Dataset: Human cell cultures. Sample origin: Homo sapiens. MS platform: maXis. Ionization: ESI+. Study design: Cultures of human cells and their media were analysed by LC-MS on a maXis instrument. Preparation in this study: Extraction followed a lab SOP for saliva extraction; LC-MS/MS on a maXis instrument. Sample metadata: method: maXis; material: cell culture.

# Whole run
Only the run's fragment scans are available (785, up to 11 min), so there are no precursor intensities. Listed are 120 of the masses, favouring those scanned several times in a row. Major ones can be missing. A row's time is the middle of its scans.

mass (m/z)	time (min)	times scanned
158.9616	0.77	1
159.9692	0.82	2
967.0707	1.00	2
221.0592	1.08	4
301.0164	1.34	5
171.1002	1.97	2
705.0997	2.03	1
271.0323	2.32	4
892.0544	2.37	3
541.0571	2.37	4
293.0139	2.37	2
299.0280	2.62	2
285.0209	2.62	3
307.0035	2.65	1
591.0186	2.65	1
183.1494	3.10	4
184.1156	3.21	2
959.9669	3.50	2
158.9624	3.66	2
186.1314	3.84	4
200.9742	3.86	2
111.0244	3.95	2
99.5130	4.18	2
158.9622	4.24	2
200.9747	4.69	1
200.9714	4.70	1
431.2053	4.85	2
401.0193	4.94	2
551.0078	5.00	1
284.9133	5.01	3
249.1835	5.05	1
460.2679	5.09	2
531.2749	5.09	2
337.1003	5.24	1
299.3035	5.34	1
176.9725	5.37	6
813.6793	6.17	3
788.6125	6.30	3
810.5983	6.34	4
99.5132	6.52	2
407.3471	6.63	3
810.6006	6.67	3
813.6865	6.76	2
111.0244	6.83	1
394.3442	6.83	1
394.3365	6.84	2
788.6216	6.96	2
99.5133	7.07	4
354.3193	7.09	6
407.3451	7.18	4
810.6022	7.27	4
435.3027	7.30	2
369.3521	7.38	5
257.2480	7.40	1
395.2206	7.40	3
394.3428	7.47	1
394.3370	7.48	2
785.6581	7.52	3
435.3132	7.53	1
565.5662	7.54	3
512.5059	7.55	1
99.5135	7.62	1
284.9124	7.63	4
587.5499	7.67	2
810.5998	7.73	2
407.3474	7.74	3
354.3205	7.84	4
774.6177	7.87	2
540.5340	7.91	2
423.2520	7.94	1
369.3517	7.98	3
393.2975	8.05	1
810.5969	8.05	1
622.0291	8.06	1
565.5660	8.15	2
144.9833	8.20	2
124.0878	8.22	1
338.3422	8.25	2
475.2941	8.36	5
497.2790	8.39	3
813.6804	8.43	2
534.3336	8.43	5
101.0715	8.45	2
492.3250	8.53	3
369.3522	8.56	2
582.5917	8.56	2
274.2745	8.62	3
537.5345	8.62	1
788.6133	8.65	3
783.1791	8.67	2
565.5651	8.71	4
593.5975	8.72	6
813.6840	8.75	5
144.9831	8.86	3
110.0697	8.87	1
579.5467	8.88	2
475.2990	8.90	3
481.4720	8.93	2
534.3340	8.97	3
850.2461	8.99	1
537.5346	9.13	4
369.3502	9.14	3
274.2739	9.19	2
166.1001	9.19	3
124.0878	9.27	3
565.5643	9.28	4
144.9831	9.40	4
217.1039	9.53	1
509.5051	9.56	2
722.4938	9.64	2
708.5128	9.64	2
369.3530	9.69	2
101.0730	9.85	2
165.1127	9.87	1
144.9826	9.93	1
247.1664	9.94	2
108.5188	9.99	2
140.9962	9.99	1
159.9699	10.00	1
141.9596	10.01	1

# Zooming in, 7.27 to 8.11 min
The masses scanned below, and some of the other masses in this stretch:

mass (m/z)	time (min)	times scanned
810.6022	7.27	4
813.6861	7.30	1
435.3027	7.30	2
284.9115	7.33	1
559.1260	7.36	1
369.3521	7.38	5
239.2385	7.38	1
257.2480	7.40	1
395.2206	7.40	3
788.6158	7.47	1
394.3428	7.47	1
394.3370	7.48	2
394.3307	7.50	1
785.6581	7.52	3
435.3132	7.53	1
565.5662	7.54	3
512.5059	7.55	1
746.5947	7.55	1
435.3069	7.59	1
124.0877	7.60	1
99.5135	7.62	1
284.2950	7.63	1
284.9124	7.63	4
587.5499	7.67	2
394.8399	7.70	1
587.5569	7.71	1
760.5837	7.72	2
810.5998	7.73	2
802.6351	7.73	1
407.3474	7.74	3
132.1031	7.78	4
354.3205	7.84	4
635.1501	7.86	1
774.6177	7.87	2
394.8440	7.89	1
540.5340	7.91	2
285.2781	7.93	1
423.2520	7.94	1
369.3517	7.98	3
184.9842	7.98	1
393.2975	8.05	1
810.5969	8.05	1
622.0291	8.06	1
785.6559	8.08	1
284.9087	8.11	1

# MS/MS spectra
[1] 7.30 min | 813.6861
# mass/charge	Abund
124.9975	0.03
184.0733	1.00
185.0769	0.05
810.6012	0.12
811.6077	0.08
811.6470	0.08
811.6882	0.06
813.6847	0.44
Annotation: sphingomyelin; SM 42:2;O2; C47H93N2O6P; [M+H]+.
Peak assignments:
813.6847 C47H94N2O6P+ precursor
184.0733 C5H15NO4P+

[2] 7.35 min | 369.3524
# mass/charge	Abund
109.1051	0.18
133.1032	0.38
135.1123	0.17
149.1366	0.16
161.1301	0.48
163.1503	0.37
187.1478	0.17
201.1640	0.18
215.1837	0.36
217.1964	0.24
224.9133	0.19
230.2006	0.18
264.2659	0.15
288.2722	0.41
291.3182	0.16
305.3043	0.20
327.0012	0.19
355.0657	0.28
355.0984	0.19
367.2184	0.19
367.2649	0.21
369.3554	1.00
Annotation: Tentative formulas, best first: C22H45N2O2+, score 0.12. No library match.

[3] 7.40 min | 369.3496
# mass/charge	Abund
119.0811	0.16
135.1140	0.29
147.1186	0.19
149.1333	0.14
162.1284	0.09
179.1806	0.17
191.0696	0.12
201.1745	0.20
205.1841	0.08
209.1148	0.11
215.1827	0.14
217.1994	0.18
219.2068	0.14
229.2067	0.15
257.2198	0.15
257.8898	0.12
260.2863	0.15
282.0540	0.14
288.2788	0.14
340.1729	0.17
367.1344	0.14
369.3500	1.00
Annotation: Tentative formulas, best first: C22H45N2O2+, score 0.13. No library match.

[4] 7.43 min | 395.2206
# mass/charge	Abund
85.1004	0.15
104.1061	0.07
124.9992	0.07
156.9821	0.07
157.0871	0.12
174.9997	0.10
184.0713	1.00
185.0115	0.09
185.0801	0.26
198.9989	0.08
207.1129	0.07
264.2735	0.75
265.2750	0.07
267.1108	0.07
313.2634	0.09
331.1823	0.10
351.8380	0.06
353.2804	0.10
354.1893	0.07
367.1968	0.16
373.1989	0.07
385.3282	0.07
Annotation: No formula scored well. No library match.

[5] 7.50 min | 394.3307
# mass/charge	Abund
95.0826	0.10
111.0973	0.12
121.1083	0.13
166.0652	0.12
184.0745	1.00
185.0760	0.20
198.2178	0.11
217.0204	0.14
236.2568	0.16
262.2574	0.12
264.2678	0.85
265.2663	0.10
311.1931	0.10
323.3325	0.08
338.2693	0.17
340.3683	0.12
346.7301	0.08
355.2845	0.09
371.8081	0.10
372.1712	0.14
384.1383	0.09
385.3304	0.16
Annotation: Neutral losses: C4H8 to 338.2693. Tentative formulas, best first: C24H44NO3+, score 0.08. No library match.

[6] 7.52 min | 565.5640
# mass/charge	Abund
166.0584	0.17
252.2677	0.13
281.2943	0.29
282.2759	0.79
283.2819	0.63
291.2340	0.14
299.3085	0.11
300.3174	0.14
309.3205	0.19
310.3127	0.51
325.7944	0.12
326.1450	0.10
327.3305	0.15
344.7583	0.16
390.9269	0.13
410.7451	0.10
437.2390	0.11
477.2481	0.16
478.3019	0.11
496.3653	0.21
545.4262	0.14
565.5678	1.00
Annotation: Tentative composition C36H73N2O2+. A better scan would help confirm this. Much of the strong signal is not assigned to this ion.

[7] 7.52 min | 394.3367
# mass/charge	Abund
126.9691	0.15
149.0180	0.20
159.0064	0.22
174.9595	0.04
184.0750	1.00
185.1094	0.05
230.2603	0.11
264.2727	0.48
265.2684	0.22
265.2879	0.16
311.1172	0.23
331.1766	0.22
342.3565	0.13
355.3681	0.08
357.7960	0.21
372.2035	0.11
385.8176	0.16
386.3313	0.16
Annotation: Tentative formulas, best first: C24H44NO3+, score 0.08. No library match.

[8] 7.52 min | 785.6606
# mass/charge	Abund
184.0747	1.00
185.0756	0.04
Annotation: C45H90N2O6P+; most likely C45H89N2O6P as [M+H]+. No structure assigned. Confidence 0.89. Class: Sphingolipids.

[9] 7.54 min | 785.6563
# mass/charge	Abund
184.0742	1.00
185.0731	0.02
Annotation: [M+H]+ of SM 40:2;O2, C45H89N2O6P (rule-based lipid annotation).
Peak assignments:
184.0742 C5H15NO4P+

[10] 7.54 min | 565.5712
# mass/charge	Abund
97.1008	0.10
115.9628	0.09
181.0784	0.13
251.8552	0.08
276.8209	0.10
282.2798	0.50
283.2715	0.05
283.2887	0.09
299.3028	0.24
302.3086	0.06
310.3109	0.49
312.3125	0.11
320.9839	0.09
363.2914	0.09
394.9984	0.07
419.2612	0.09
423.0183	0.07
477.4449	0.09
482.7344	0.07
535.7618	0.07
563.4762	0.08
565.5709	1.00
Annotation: The ion is C36H73N2O2+. A better scan would help confirm this.

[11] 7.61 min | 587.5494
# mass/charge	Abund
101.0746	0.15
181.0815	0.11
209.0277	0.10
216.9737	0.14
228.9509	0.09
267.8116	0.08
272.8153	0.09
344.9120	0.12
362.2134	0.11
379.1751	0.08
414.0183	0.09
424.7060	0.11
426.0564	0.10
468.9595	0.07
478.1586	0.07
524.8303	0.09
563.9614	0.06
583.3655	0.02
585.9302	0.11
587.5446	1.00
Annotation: The ion is C36H72N2NaO2+. This ion alone may not settle the call.

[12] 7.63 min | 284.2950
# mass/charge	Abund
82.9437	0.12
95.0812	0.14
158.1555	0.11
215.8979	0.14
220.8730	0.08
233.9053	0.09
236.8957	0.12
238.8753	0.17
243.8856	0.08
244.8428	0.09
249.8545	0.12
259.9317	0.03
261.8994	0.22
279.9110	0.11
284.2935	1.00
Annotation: Tentative composition C18H38NO+. A better scan would help confirm this.

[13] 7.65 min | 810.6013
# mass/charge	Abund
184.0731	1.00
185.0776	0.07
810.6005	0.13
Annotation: C46H85NO8P+; most likely C46H84NO8P as [M+H]+. No structure assigned. Confidence 0.94. Class: Glycerophospholipids.
Peak assignments:
810.6005 C46H85NO8P+ precursor
184.0731 C5H15NO4P+

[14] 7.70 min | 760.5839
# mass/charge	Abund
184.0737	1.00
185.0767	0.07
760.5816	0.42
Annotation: C42H83NO8P+; most likely C42H82NO8P as [M+H]+. No structure assigned. Confidence 0.96. Class: Glycerophospholipids.
Peak assignments:
760.5816 C42H83NO8P+ precursor
184.0737 C5H15NO4P+

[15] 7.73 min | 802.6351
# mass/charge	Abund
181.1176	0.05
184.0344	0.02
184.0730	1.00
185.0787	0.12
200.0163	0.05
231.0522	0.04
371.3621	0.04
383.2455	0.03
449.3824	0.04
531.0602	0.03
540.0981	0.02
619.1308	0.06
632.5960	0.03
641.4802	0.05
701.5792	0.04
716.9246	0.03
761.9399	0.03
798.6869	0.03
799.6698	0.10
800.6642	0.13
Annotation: Lipid: PC 37:1 (C45H88NO8P, [M+H]+).
Peak assignments:
184.0730 C5H15NO4P+

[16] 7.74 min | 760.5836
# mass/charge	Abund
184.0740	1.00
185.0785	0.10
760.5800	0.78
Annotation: C42H83NO8P+; most likely C42H82NO8P as [M+H]+. No structure assigned. Confidence 0.86. Class: Glycerophospholipids. A better scan would help confirm this.
Peak assignments:
760.5800 C42H83NO8P+ precursor
184.0740 C5H15NO4P+

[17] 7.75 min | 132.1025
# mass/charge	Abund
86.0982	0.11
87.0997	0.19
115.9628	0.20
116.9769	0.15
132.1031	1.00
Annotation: C6H14NO2+; most likely C6H13NO2 as [M+H]+. No structure assigned.

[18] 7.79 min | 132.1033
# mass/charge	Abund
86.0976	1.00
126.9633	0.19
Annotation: C6H14NO2+; most likely C6H13NO2 as [M+H]+. No structure assigned. Confidence 0.76. Class: Carboxylic acids and derivatives.
Ranked candidates for C6H13NO2 [M+H]+:
Isoleucine, CCC(C)C(N)C(=O)O: 11%
Leucine, CC(C)CC(N)C(=O)O: 7%
none of these: 82%
Peak assignments:
86.0976 C5H12N+ (CH2O2 lost)

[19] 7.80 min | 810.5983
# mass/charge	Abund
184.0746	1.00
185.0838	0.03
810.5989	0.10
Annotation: C46H85NO8P+; most likely C46H84NO8P as [M+H]+. No structure assigned. Confidence 0.94. Class: Glycerophospholipids.

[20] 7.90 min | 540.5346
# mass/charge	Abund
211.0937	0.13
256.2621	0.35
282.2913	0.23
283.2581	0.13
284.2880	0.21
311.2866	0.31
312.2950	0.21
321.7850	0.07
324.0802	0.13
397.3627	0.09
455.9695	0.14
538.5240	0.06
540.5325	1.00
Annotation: Tentative formulas, best first: C34H70NO3+, score 0.11. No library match.

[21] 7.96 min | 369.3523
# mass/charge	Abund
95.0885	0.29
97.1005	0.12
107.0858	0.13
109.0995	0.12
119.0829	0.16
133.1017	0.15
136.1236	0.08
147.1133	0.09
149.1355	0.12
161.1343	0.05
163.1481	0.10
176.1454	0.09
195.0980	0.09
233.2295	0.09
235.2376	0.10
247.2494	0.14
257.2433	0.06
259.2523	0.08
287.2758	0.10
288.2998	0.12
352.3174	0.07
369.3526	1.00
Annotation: Tentative composition C27H45+. This spectrum alone may not be enough to confirm it.

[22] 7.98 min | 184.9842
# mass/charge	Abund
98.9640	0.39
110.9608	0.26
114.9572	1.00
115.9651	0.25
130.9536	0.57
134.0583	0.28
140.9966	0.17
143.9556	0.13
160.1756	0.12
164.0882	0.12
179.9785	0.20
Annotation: Tentative formulas, best first: C3H6O7P+, score 0.20. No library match.

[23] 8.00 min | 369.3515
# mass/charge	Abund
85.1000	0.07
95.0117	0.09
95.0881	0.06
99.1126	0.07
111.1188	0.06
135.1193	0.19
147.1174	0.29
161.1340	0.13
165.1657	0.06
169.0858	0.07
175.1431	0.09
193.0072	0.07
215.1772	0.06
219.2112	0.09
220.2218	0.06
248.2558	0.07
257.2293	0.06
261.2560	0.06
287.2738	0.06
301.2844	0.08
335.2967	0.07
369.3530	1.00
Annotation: Tentative composition C27H45+. This spectrum alone may not be enough to confirm it.

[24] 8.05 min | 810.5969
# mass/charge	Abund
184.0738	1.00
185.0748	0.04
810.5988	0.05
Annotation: [M+H]+ of PC 38:4, C46H84NO8P. Confidence 0.97.
Peak assignments:
810.5988 C46H85NO8P+ precursor
184.0738 C5H15NO4P+

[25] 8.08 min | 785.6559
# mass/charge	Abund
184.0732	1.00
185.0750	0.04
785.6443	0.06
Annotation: [M+H]+ of SM 40:2;O2, C45H89N2O6P (rule-based lipid annotation).
Peak assignments:
184.0732 C5H15NO4P+

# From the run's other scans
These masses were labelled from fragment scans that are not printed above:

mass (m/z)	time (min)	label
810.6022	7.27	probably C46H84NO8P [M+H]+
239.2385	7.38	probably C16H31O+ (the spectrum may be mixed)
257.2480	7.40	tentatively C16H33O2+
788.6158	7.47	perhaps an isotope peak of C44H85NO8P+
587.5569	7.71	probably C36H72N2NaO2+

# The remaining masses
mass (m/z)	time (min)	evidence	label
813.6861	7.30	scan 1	SM 42:2;O2, C47H93N2O6P [M+H]+
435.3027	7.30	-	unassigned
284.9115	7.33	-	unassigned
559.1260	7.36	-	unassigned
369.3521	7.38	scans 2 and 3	unassigned
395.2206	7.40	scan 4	unassigned
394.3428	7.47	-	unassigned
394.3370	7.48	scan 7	unassigned
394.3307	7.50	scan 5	unassigned
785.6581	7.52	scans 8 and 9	SM 40:2;O2, C45H89N2O6P [M+H]+
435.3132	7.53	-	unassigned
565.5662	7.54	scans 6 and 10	tentatively C36H73N2O2+ (the spectrum may be mixed)
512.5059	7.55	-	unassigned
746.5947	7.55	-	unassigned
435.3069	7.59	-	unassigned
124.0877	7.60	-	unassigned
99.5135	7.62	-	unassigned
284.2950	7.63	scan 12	tentatively C18H38NO+
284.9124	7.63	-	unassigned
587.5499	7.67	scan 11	probably C36H72N2NaO2+
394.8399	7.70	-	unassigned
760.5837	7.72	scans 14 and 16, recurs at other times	probably C42H82NO8P [M+H]+ (perhaps background, or a peak's tail)
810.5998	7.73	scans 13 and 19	probably C46H84NO8P [M+H]+
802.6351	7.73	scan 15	PC 37:1, C45H88NO8P [M+H]+
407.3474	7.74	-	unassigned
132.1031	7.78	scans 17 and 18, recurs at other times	probably C6H13NO2 [M+H]+ (perhaps background, or a peak's tail)
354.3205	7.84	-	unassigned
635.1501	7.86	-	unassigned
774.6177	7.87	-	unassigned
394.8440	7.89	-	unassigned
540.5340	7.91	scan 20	unassigned
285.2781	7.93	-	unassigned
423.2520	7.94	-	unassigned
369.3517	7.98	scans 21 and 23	tentatively C27H45+
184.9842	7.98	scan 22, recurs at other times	unassigned (perhaps background, or a peak's tail)
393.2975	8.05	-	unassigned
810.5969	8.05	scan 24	PC 38:4, C46H84NO8P [M+H]+
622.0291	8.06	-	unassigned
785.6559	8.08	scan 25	SM 40:2;O2, C45H89N2O6P [M+H]+
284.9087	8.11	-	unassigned